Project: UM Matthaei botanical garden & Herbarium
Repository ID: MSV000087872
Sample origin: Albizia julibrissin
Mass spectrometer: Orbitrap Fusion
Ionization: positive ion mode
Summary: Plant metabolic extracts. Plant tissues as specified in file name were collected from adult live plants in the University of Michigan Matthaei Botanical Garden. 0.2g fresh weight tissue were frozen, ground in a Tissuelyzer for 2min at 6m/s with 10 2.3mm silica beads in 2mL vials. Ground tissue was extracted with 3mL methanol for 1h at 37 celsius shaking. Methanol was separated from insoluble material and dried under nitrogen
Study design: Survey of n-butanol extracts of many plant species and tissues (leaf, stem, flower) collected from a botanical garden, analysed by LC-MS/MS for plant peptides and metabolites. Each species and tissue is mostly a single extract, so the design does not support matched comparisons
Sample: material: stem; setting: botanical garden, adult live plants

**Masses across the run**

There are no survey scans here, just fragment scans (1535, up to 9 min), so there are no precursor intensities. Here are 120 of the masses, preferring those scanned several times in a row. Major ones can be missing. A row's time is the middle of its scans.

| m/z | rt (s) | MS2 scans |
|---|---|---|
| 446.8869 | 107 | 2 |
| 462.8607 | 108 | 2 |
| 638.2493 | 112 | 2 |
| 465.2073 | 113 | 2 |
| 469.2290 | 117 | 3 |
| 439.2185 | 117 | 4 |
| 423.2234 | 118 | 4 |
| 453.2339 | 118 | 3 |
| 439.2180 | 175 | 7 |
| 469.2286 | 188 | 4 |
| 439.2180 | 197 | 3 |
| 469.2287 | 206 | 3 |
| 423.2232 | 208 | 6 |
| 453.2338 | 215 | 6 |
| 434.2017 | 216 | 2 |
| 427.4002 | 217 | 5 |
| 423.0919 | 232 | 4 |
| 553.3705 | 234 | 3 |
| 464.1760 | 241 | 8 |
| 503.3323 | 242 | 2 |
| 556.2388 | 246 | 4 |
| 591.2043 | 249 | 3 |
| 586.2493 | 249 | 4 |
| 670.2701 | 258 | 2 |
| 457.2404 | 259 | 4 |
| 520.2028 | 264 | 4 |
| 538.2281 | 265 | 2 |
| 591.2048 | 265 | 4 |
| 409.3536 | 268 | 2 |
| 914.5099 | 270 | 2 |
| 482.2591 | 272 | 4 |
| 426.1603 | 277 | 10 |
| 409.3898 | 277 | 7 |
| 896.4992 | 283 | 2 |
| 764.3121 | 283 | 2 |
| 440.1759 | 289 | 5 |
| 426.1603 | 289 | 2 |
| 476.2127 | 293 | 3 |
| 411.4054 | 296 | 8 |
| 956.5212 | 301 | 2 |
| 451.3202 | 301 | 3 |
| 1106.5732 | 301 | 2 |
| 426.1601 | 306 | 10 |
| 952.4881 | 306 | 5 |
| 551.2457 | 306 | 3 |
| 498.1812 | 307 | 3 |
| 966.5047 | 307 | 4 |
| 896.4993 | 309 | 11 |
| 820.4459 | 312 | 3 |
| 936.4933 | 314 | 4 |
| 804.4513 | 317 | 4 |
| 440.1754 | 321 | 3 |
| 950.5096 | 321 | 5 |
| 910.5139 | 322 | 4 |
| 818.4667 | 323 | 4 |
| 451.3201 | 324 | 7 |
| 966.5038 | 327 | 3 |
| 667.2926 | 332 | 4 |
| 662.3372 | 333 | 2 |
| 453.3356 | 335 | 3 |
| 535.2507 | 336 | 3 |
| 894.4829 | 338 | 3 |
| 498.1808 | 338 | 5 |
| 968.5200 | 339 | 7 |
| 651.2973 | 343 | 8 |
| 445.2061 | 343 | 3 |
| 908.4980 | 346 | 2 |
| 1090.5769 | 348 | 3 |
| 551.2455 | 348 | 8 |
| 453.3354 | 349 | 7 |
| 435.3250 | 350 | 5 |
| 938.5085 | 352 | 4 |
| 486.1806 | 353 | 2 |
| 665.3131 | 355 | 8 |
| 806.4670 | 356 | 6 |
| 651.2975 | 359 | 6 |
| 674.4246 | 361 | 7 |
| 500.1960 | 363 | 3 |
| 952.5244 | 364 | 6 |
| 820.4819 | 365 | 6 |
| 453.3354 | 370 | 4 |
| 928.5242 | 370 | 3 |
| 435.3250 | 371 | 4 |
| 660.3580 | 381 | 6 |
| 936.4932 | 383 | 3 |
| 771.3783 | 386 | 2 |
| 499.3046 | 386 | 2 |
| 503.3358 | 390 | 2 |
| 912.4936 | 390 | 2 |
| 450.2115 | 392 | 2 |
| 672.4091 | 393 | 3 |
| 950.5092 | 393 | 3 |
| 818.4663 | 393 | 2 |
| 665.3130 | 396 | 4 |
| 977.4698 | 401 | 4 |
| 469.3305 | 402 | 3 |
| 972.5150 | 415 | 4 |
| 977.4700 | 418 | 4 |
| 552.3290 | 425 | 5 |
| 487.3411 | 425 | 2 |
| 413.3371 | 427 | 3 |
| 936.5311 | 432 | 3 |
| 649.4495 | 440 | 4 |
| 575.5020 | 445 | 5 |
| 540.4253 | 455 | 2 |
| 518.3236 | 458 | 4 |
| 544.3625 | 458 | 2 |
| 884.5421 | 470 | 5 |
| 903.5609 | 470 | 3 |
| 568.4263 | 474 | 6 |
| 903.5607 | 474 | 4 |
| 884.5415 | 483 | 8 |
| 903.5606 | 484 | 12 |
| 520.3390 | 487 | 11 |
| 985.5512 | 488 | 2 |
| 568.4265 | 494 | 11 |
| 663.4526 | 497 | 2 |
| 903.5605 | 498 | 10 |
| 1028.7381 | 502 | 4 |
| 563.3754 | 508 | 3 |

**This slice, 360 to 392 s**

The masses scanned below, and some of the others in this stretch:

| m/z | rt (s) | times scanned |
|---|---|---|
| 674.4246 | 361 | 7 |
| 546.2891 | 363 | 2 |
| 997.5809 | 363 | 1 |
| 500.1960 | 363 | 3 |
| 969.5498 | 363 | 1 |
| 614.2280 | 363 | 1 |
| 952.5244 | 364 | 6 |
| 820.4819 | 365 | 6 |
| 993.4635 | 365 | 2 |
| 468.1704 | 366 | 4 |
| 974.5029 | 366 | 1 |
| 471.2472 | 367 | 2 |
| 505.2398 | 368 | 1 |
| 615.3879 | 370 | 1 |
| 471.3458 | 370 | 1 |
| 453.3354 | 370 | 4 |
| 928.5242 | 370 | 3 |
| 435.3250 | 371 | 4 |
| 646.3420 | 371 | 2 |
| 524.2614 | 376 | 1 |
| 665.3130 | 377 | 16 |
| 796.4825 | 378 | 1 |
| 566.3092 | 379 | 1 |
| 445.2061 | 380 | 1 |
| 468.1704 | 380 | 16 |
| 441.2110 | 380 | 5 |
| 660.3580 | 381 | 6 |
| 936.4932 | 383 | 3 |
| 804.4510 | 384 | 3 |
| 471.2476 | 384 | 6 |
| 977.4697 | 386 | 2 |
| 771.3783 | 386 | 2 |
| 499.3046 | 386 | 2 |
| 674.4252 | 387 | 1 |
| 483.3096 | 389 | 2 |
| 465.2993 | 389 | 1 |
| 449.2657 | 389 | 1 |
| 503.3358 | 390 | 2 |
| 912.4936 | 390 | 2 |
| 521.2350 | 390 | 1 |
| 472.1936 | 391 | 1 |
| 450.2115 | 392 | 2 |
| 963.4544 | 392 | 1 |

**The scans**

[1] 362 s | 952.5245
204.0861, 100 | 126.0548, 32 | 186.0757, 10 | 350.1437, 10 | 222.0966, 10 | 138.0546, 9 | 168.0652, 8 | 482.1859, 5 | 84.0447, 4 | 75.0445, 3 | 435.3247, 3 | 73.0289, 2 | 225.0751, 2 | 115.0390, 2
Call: Tentatively porsapogenin 7, CC(=O)NC1C(OC2CCC3(C)C(CCC4(C)C3CC=C3C5CC(C)(C)C6CC5(C(=O)O6)C(O)CC34C)C2(C)C)OC(COC2OC(C)C(O)C(O)C2OC2OCC(O)C(O)C2O)C(O)C1O or a related isomer (C49H77NO17, [M+H]+). Confidence 0.51. Class: Prenol lipids.
Fragment ions: 482.1859: C19H32NO13+ | 350.1437: C14H24NO9+ | 222.0966: C8H16NO6+ | 204.0861: C8H14NO5+ | 186.0757: C8H12NO4+ | 168.0652: C8H10NO3+ | 138.0546: C7H8NO2+ | 126.0548: C6H8NO2+

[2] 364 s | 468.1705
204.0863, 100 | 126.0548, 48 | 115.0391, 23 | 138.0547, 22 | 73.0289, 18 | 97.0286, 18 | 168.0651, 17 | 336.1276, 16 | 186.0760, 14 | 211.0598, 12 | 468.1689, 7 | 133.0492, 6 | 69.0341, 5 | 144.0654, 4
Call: Ion formula C18H30NO13+; adduct and structure open. May be an in-source fragment. Confidence 0.97.
Fragment ions: 468.1689: C18H30NO13+ (precursor) | 336.1276: C13H22NO9+ | 211.0598: C10H11O5+ | 204.0863: C8H14NO5+ | 186.0760: C8H12NO4+ | 168.0651: C8H10NO3+ | 144.0654: C6H10NO3+ | 138.0547: C7H8NO2+ | 133.0492: C5H9O4+ | 126.0548: C6H8NO2+ | 115.0391: C5H7O3+ | 97.0286: C5H5O2+ | 73.0289: C3H5O2+ | 69.0341: C4H5O+

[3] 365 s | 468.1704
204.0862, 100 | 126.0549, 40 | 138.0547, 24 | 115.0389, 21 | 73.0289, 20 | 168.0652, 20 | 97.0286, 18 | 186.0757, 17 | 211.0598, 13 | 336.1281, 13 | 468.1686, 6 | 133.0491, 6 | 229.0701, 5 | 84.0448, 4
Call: Ion formula C18H30NO13+; adduct and structure open. Confidence 0.97. Class: Organooxygen compounds. May be an in-source fragment.
Fragment ions: 468.1686: C18H30NO13+ (precursor) | 336.1281: C13H22NO9+ | 229.0701: C10H13O6+ | 211.0598: C10H11O5+ | 204.0862: C8H14NO5+ | 186.0757: C8H12NO4+ | 168.0652: C8H10NO3+ | 138.0547: C7H8NO2+ | 133.0491: C5H9O4+ | 126.0549: C6H8NO2+ | 115.0389: C5H7O3+ | 97.0286: C5H5O2+ | 84.0448: C4H6NO+ | 73.0289: C3H5O2+

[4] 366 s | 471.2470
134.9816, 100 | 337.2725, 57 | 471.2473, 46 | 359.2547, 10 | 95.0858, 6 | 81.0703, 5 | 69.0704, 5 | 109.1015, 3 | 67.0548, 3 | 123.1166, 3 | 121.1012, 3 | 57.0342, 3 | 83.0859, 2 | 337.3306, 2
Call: Tentatively CCCCCC=CCC=CCCCCCCCC(=O)OCC(O)COP(=O)(O)OC or a related isomer (C22H41O7P, [M+Na]+). Confidence 0.53.
Fragment ions: 471.2473: C22H41NaO7P+ (precursor) | 359.2547: C21H36NaO3+ | 134.9816: CH5NaO4P+ | 95.0858: C7H11+ | 81.0703: C6H9+ | 69.0704: C5H9+

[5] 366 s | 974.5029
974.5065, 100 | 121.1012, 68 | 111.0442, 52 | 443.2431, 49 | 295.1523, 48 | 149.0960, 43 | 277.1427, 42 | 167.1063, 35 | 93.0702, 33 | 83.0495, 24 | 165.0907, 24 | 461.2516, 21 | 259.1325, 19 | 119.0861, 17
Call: Comes out with scan 1, and the two masses fit one molecule, C49H77NO17, as [M+H]+ there and [M+Na]+ here. That would make the ion C49H77NNaO17+.
Fragment ions: 974.5065: C49H77NNaO17+ (precursor) | 443.2431: C26H35O6+ | 277.1427: C16H21O4+ | 259.1325: C16H19O3+ | 167.1063: C10H15O2+ | 165.0907: C10H13O2+ | 149.0960: C10H13O+ | 121.1012: C9H13+ | 119.0861: C9H11+ | 111.0442: C6H7O2+ | 93.0702: C7H9+ | 83.0495: C5H7O+

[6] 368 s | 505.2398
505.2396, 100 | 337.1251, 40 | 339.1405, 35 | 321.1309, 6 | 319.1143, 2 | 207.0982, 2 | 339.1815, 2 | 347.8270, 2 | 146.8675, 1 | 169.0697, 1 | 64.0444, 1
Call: Best ion formula, uncertain: C25H38NaO9+. Confidence 0.83.
Fragment ions: 505.2396: C25H38NaO9+ (precursor) | 339.1815: C18H27O6+ | 339.1405: C15H24NaO7+ | 337.1251: C15H22NaO7+ | 321.1309: C15H22NaO6+ | 319.1143: C15H20NaO6+ | 207.0982: C10H16NaO3+

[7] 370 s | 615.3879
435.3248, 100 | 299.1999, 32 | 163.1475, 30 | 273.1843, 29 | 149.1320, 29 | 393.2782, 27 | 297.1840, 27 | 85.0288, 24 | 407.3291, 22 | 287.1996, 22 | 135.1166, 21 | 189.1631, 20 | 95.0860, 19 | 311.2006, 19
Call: Likely formula C36H54O8 ([M+H]+, ion C36H55O8+). Confidence 0.82.
Fragment ions: 435.3248: C30H43O2+ | 407.3291: C29H43O+ | 393.2782: C27H37O2+ | 311.2006: C21H27O2+ | 299.1999: C20H27O2+ | 297.1840: C20H25O2+ | 287.1996: C19H27O2+ | 273.1843: C18H25O2+ | 189.1631: C14H21+ | 163.1475: C12H19+ | 149.1320: C11H17+ | 135.1166: C10H15+ | 95.0860: C7H11+ | 85.0288: C4H5O2+

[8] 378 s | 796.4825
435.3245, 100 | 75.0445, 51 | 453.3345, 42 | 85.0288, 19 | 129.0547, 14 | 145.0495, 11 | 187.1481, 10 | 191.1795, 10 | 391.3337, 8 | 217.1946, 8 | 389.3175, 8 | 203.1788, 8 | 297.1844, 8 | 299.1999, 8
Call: Best ion formula, uncertain: C42H70NO13+. Confidence 0.58.
Fragment ions: 453.3345: C30H45O3+ | 435.3245: C30H43O2+ | 391.3337: C29H43+ | 299.1999: C20H27O2+ | 297.1844: C20H25O2+ | 217.1946: C16H25+ | 203.1788: C15H23+ | 191.1795: C14H23+ | 187.1481: C14H19+ | 145.0495: C6H9O4+ | 129.0547: C6H9O3+ | 85.0288: C4H5O2+ | 75.0445: C3H7O2+

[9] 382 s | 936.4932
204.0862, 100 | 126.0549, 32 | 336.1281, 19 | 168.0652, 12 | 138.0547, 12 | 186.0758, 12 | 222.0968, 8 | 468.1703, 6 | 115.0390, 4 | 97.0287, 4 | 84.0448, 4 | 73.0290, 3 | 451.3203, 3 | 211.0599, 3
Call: Best ion formula, uncertain: C48H74NO17+. Confidence 0.51.
Fragment ions: 468.1703: C18H30NO13+ | 336.1281: C13H22NO9+ | 222.0968: C8H16NO6+ | 204.0862: C8H14NO5+ | 186.0758: C8H12NO4+ | 168.0652: C8H10NO3+ | 138.0547: C7H8NO2+ | 126.0549: C6H8NO2+ | 115.0390: C5H7O3+

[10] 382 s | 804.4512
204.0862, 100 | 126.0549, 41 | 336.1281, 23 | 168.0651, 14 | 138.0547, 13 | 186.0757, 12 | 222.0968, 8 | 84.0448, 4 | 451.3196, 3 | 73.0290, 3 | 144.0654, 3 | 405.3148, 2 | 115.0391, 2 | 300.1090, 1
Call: Small ions: 138.0547 C7H8NO2+, 126.0549 C6H8NO2+. No formula scored well. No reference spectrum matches.

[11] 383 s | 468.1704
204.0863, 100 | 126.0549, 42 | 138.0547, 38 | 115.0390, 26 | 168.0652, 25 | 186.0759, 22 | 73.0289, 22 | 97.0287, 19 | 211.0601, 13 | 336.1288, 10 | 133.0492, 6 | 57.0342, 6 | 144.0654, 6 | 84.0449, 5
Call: Ion formula C18H30NO13+; adduct and structure open. Confidence 0.97.
Fragment ions: 336.1288: C13H22NO9+ | 211.0601: C10H11O5+ | 204.0863: C8H14NO5+ | 186.0759: C8H12NO4+ | 168.0652: C8H10NO3+ | 144.0654: C6H10NO3+ | 138.0547: C7H8NO2+ | 133.0492: C5H9O4+ | 126.0549: C6H8NO2+ | 115.0390: C5H7O3+ | 97.0287: C5H5O2+ | 84.0449: C4H6NO+ | 73.0289: C3H5O2+ | 57.0342: C3H5O+
Candidates for C18H31NO14 [M+H-H2O]+, with the chance of each: CC(=O)NC1C(O)OC(COC2OCC(O)C(O)C2OC2OCC(O)C(O)C2O)C(O)C1O, p=0.27 | CC(=O)NC1C(O)OC(COC2OCC(OC3OCC(O)C(O)C3O)C(O)C2O)C(O)C1O (in silico), p=0.03 | something else, p=0.70

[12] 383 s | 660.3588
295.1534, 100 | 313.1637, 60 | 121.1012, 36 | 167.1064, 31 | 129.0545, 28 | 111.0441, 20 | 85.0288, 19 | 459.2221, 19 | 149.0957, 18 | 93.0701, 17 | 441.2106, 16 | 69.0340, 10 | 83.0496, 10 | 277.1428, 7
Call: Likely formula C32H50O13 ([M+NH4]+, ion C32H54NO13+). Confidence 1.00.
Fragment ions: 459.2221: C22H35O10+ | 441.2106: C22H33O9+ | 313.1637: C16H25O6+ | 295.1534: C16H23O5+ | 277.1428: C16H21O4+ | 167.1064: C10H15O2+ | 149.0957: C10H13O+ | 129.0545: C6H9O3+ | 121.1012: C9H13+ | 111.0441: C6H7O2+ | 93.0701: C7H9+ | 85.0288: C4H5O2+ | 83.0496: C5H7O+ | 69.0340: C4H5O+

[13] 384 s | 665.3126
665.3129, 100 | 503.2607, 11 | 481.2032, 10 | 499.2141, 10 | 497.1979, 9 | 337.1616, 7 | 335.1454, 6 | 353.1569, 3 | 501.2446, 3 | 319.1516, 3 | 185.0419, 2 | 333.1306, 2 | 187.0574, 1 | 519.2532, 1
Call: Elutes with scan 12, and together they fit one molecule, C32H50O13, as [M+NH4]+ there and [M+Na]+ here. The ion is then C32H50NaO13+.
Fragment ions: 665.3129: C32H50NaO13+ (precursor) | 519.2532: C26H40NaO9+ | 503.2607: C26H40NaO8+ | 501.2446: C26H38NaO8+ | 499.2141: C22H36NaO11+ | 497.1979: C22H34NaO11+ | 481.2032: C22H34NaO10+ | 353.1569: C16H26NaO7+ | 337.1616: C16H26NaO6+ | 335.1454: C16H24NaO6+ | 333.1306: C16H22NaO6+ | 319.1516: C16H24NaO5+ | 187.0574: C6H12NaO5+ | 185.0419: C6H10NaO5+

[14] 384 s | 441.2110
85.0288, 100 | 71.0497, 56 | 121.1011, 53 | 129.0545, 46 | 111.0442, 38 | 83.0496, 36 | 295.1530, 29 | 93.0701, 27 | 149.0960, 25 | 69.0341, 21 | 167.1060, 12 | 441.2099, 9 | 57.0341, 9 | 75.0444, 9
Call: Ion formula C22H33O9+; adduct and structure open. Confidence 0.98.
Fragment ions: 441.2099: C22H33O9+ (precursor) | 295.1530: C16H23O5+ | 167.1060: C10H15O2+ | 149.0960: C10H13O+ | 129.0545: C6H9O3+ | 121.1011: C9H13+ | 111.0442: C6H7O2+ | 93.0701: C7H9+ | 85.0288: C4H5O2+ | 83.0496: C5H7O+ | 75.0444: C3H7O2+ | 71.0497: C4H7O+ | 69.0341: C4H5O+ | 57.0341: C3H5O+

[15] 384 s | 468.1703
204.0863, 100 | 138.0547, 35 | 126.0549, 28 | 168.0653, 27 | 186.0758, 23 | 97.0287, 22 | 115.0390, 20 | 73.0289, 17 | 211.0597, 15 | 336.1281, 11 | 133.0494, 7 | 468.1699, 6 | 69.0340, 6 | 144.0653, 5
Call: Ion formula C18H30NO13+; adduct and structure open. Confidence 0.97. Class: Organooxygen compounds.
Fragment ions: 468.1699: C18H30NO13+ (precursor) | 336.1281: C13H22NO9+ | 211.0597: C10H11O5+ | 204.0863: C8H14NO5+ | 186.0758: C8H12NO4+ | 168.0653: C8H10NO3+ | 144.0653: C6H10NO3+ | 138.0547: C7H8NO2+ | 133.0494: C5H9O4+ | 126.0549: C6H8NO2+ | 115.0390: C5H7O3+ | 97.0287: C5H5O2+ | 73.0289: C3H5O2+ | 69.0340: C4H5O+
Candidates for C18H31NO14 [M+H-H2O]+, with the chance of each: CC(=O)NC1C(O)OC(COC2OCC(O)C(O)C2OC2OCC(O)C(O)C2O)C(O)C1O, p=0.27 | CC(=O)NC1C(O)OC(COC2OCC(OC3OCC(O)C(O)C3O)C(O)C2O)C(O)C1O (in silico), p=0.03 | something else, p=0.70

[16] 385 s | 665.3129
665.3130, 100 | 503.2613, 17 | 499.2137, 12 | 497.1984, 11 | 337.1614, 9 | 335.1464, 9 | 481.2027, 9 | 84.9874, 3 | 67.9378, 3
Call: Comes out with scan 12, and the two masses fit one molecule, C32H50O13, as [M+NH4]+ there and [M+Na]+ here. So this ion is probably C32H50NaO13+.
Fragment ions: 665.3130: C32H50NaO13+ (precursor) | 503.2613: C26H40NaO8+ | 499.2137: C22H36NaO11+ | 497.1984: C22H34NaO11+ | 481.2027: C22H34NaO10+ | 337.1614: C16H26NaO6+ | 335.1464: C16H24NaO6+

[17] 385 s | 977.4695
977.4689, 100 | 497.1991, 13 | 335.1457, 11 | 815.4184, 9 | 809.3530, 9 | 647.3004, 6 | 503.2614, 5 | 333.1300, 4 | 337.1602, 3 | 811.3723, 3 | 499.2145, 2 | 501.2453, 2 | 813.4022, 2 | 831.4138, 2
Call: Likely formula C48H74O19 ([M+Na]+, ion C48H74NaO19+). This scan alone may not settle the call. Confidence 0.83.
Fragment ions: 977.4689: C48H74NaO19+ (precursor) | 831.4138: C42H64NaO15+ | 815.4184: C42H64NaO14+ | 813.4022: C42H62NaO14+ | 809.3530: C38H58NaO17+ | 647.3004: C32H48NaO12+ | 337.1602: C16H26NaO6+ | 335.1457: C16H24NaO6+ | 333.1300: C16H22NaO6+
Candidates for C48H74O19 [M+Na]+, with the chance of each: CC1OC(OC2C(OC3C(OC4CCC5(C)C(CCC6(C)C5CC=C5C7CC8(C)CC(OC8=O)C7(C)CCC56C)C4(C)CO)OC(C(=O)O)C(O)C3O)OC(CO)C(O)C2O)C(O)C(O)C1O, p=0.12 | Dumortierinoside A, CC1OC(OC2C(OC3C(OC4CCC5(C)C(CCC6(C)C5CC=C5C7CC(C)(C)CC(O)C78CC(OC8=O)C56C)C4(C)C)OC(C(=O)O)C(O)C3O)OC(CO)C(O)C2O)C(O)C(O)C1O, p=0.04 | CC1OC(OC2C(OC3C(OC4CCC5(C)C(CCC6(C)C5CC=C5C7CC(C)(C(=O)O)CC(=O)C7(C)CCC56C)C4(C)C)OC(C(=O)O)C(O)C3O)OC(CO)C(O)C2O)C(O)C(O)C1O, p=0.04 | something else, p=0.80

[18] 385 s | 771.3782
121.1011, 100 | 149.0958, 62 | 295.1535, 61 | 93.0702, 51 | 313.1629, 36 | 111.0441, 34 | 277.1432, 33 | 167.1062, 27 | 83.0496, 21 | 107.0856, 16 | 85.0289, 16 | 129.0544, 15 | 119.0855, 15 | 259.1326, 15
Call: Best ion formula, uncertain: C38H59O16+. Confidence 0.90.
Fragment ions: 313.1629: C16H25O6+ | 295.1535: C16H23O5+ | 277.1432: C16H21O4+ | 259.1326: C16H19O3+ | 167.1062: C10H15O2+ | 149.0958: C10H13O+ | 129.0544: C6H9O3+ | 121.1011: C9H13+ | 119.0855: C9H11+ | 111.0441: C6H7O2+ | 107.0856: C8H11+ | 93.0702: C7H9+ | 85.0289: C4H5O2+ | 83.0496: C5H7O+

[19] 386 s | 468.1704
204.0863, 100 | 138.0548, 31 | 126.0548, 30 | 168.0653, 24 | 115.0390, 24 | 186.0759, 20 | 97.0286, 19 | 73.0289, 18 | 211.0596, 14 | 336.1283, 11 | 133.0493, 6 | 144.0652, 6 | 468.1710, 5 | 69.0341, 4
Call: Ion formula C18H30NO13+; adduct and structure open. Confidence 0.97.
Fragment ions: 468.1710: C18H30NO13+ (precursor) | 336.1283: C13H22NO9+ | 211.0596: C10H11O5+ | 204.0863: C8H14NO5+ | 186.0759: C8H12NO4+ | 168.0653: C8H10NO3+ | 144.0652: C6H10NO3+ | 138.0548: C7H8NO2+ | 133.0493: C5H9O4+ | 126.0548: C6H8NO2+ | 115.0390: C5H7O3+ | 97.0286: C5H5O2+ | 73.0289: C3H5O2+ | 69.0341: C4H5O+

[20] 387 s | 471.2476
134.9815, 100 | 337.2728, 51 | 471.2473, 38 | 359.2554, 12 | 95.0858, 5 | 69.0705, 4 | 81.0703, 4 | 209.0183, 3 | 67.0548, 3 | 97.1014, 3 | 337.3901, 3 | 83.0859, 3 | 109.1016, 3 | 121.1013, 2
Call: Likely formula C22H41O7P ([M+Na]+, ion C22H41NaO7P+). Confidence 0.92.
Fragment ions: 471.2473: C22H41NaO7P+ (precursor) | 359.2554: C21H36NaO3+ | 337.2728: C21H37O3+ | 134.9815: CH5NaO4P+ | 95.0858: C7H11+ | 69.0705: C5H9+
Candidates for C22H41O7P [M+Na]+, with the chance of each: CCCCCC=CCC=CCCCCCCCC(=O)OCC(O)COP(=O)(O)OC, p=0.43 | CCCCCC=CCC=CCCCCCCCC(=O)OC(CO)COP(=O)(O)OC (in silico), p=0.06 | something else, p=0.51

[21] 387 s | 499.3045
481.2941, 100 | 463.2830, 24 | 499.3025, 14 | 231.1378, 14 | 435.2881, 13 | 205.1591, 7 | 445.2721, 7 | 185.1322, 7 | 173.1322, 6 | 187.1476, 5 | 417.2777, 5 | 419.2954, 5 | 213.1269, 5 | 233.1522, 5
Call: Ion formula C30H43O6+; adduct and structure open. Confidence 1.00.
Fragment ions: 499.3025: C30H43O6+ (precursor) | 481.2941: C30H41O5+ (H2O lost) | 463.2830: C30H39O4+ (2 H2O lost) | 445.2721: C30H37O3+ (3 H2O lost) | 435.2881: C29H39O3+ (CH2O2 + H2O lost) | 419.2954: C29H39O2+ (CH4O4 lost) | 417.2777: C29H37O2+ | 233.1522: C15H21O2+ | 231.1378: C15H19O2+ | 213.1269: C15H17O+ | 205.1591: C14H21O+ | 187.1476: C14H19+ | 185.1322: C14H17+ | 173.1322: C13H17+

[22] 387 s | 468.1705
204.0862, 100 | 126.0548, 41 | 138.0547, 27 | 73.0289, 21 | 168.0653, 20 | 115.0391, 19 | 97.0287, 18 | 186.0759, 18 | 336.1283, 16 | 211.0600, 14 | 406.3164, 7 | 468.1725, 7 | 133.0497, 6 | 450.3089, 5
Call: Ion formula C18H30NO13+; adduct and structure open. Confidence 0.97.
Fragment ions: 468.1725: C18H30NO13+ (precursor) | 336.1283: C13H22NO9+ | 211.0600: C10H11O5+ | 204.0862: C8H14NO5+ | 186.0759: C8H12NO4+ | 168.0653: C8H10NO3+ | 138.0547: C7H8NO2+ | 133.0497: C5H9O4+ | 126.0548: C6H8NO2+ | 115.0391: C5H7O3+ | 97.0287: C5H5O2+ | 73.0289: C3H5O2+
Candidates for C18H31NO14 [M+H-H2O]+, with the chance of each: CC(=O)NC1C(O)OC(COC2OCC(O)C(O)C2OC2OCC(O)C(O)C2O)C(O)C1O, p=0.27 | CC(=O)NC1C(O)OC(COC2OCC(OC3OCC(O)C(O)C3O)C(O)C2O)C(O)C1O (in silico), p=0.03 | something else, p=0.70

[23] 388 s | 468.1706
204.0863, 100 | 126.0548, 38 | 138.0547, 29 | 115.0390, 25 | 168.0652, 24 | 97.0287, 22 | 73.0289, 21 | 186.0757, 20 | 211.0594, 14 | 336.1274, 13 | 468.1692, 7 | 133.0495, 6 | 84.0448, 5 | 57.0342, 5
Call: Ion formula C18H30NO13+; adduct and structure open. Confidence 0.97.
Fragment ions: 468.1692: C18H30NO13+ (precursor) | 336.1274: C13H22NO9+ | 211.0594: C10H11O5+ | 204.0863: C8H14NO5+ | 186.0757: C8H12NO4+ | 168.0652: C8H10NO3+ | 138.0547: C7H8NO2+ | 133.0495: C5H9O4+ | 126.0548: C6H8NO2+ | 115.0390: C5H7O3+ | 97.0287: C5H5O2+ | 84.0448: C4H6NO+ | 73.0289: C3H5O2+ | 57.0342: C3H5O+

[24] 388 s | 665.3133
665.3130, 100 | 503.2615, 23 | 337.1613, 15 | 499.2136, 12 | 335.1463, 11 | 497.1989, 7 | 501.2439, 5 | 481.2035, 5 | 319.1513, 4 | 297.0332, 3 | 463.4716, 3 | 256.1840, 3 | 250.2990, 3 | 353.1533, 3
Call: Comes out with scan 12, and the two masses fit one molecule, C32H50O13, as [M+NH4]+ there and [M+Na]+ here. The ion is then C32H50NaO13+.
Fragment ions: 665.3130: C32H50NaO13+ (precursor) | 503.2615: C26H40NaO8+ | 501.2439: C26H38NaO8+ | 499.2136: C22H36NaO11+ | 481.2035: C22H34NaO10+ | 353.1533: C25H21O2+ | 337.1613: C16H26NaO6+ | 335.1463: C16H24NaO6+ | 319.1513: C16H24NaO5+

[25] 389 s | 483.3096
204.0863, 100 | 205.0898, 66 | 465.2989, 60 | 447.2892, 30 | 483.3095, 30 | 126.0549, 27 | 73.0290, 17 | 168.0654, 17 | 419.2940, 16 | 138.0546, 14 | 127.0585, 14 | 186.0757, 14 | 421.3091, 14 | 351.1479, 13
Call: Ion formula C30H43O5+; adduct and structure open. This scan alone may not settle the call. Much of the strong signal is not assigned to this ion.

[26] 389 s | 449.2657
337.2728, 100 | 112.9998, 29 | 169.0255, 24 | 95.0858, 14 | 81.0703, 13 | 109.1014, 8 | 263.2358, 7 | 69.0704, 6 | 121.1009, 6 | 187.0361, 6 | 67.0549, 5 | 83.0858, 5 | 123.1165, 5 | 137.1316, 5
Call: Likely formula C22H41O7P ([M+H]+, ion C22H42O7P+). Confidence 0.94.
Fragment ions: 337.2728: C21H37O3+ | 263.2358: C18H31O+ | 187.0361: C4H12O6P+ | 169.0255: C4H10O5P+ | 137.1316: C10H17+ | 123.1165: C9H15+ | 121.1009: C9H13+ | 112.9998: CH6O4P+ | 109.1014: C8H13+ | 95.0858: C7H11+ | 83.0858: C6H11+ | 81.0703: C6H9+ | 69.0704: C5H9+ | 67.0549: C5H7+
Candidates for C22H41O7P [M+H]+, with the chance of each: CCCCCC=CCC=CCCCCCCCC(=O)OCC(O)COP(=O)(O)OC, p=0.44 | CCCCCC=CCC=CCCCCCCCC(=O)OC(CO)COP(=O)(O)OC (in silico), p=0.05 | something else, p=0.51

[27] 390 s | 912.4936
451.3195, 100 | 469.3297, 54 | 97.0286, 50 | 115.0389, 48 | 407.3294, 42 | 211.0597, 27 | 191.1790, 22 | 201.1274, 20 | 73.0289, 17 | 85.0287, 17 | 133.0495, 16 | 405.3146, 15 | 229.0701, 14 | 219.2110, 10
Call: Likely formula C46H70O17 ([M+NH4]+, ion C46H74NO17+). Confidence 0.99.
Fragment ions: 469.3297: C30H45O4+ | 451.3195: C30H43O3+ | 407.3294: C29H43O+ | 405.3146: C29H41O+ | 229.0701: C10H13O6+ | 219.2110: C16H27+ | 211.0597: C10H11O5+ | 201.1274: C14H17O+ | 191.1790: C14H23+ | 133.0495: C5H9O4+ | 115.0389: C5H7O3+ | 97.0286: C5H5O2+ | 85.0287: C4H5O2+ | 73.0289: C3H5O2+

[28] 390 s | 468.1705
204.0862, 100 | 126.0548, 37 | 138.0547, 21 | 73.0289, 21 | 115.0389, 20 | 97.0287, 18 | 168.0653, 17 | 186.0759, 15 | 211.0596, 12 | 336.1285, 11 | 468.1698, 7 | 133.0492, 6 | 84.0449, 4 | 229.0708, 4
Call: Ion formula C18H30NO13+; adduct and structure open. Confidence 0.97.
Fragment ions: 468.1698: C18H30NO13+ (precursor) | 336.1285: C13H22NO9+ | 211.0596: C10H11O5+ | 204.0862: C8H14NO5+ | 186.0759: C8H12NO4+ | 168.0653: C8H10NO3+ | 138.0547: C7H8NO2+ | 133.0492: C5H9O4+ | 126.0548: C6H8NO2+ | 115.0389: C5H7O3+ | 97.0287: C5H5O2+ | 84.0449: C4H6NO+ | 73.0289: C3H5O2+

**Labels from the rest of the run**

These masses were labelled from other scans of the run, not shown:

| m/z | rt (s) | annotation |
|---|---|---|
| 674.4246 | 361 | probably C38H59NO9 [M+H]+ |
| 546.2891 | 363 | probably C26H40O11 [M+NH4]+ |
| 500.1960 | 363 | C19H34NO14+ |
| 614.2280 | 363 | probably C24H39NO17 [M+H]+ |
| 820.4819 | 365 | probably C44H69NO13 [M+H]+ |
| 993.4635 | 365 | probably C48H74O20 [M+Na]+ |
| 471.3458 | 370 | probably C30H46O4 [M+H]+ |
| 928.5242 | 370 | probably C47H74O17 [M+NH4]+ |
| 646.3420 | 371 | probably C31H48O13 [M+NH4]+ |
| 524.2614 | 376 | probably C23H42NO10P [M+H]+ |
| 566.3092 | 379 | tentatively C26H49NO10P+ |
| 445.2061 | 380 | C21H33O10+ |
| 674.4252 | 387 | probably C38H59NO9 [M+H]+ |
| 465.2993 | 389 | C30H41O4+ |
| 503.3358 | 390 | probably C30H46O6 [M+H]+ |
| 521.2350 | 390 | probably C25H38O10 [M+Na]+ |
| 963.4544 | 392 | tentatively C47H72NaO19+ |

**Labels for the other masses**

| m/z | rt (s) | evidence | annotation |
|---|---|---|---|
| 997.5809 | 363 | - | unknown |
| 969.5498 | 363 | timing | probably [M+NH4]+ of the molecule that gives 952.5244 (tentatively porsapogenin 7 or an isomer) |
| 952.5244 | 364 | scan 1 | tentatively porsapogenin 7 or an isomer, C49H77NO17 [M+H]+ |
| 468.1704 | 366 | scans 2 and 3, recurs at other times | C18H30NO13+ (perhaps background, or a peak's tail) |
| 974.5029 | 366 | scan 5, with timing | probably [M+Na]+ of the molecule that gives 952.5244 (tentatively porsapogenin 7 or an isomer) |
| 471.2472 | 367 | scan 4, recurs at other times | tentatively CCCCCC=CCC=CCCCCCCCC(=O)OCC(O)COP(=O)(O)OC or an isomer, C22H41O7P [M+Na]+ (perhaps background, or a peak's tail) |
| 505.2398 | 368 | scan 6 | tentatively C25H38NaO9+ |
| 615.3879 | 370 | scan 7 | probably C36H54O8 [M+H]+ |
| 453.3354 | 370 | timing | probably [M+H-H2O]+ of the molecule that gives 471.3458 (C30H46O4) |
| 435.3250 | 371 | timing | probably [M+H-2H2O]+ of the molecule that gives 471.3458 (C30H46O4) |
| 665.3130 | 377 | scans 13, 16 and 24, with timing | probably [M+Na]+ of the molecule that gives 660.3580 (C32H50O13) |
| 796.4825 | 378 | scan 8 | tentatively C42H70NO13+ |
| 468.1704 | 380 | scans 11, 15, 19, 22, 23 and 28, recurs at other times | C18H30NO13+ (perhaps background, or a peak's tail) |
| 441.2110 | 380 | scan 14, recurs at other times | C22H33O9+ (perhaps background, or a peak's tail) |
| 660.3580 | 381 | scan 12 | probably C32H50O13 [M+NH4]+ |
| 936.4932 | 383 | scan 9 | tentatively C48H74NO17+ |
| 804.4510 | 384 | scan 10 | unknown |
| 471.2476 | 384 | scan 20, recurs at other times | probably C22H41O7P [M+Na]+ (perhaps background, or a peak's tail) |
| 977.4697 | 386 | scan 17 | probably C48H74O19 [M+Na]+ |
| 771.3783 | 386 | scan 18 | tentatively C38H59O16+ |
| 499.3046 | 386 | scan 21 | C30H43O6+ |
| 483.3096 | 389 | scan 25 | probably C30H43O5+ (the spectrum may be mixed) |
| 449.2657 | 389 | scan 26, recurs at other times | probably C22H41O7P [M+H]+ (perhaps background, or a peak's tail) |
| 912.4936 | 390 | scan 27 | probably C46H70O17 [M+NH4]+ |
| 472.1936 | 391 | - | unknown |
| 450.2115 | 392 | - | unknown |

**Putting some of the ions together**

- At 364 s, 3 masses probably come from one molecule, tentatively porsapogenin 7 or an isomer (C49H77NO17): 952.5244 [M+H]+, 974.5029 [M+Na]+ and 969.5498 [M+NH4]+.
- At 370 s, 3 masses probably come from one molecule, C30H46O4: 471.3458 [M+H]+, 453.3354 [M+H-H2O]+ and 435.3250 [M+H-2H2O]+.
- At 381 s, 2 masses probably come from one molecule, C32H50O13: 660.3580 [M+NH4]+ and 665.3130 [M+Na]+.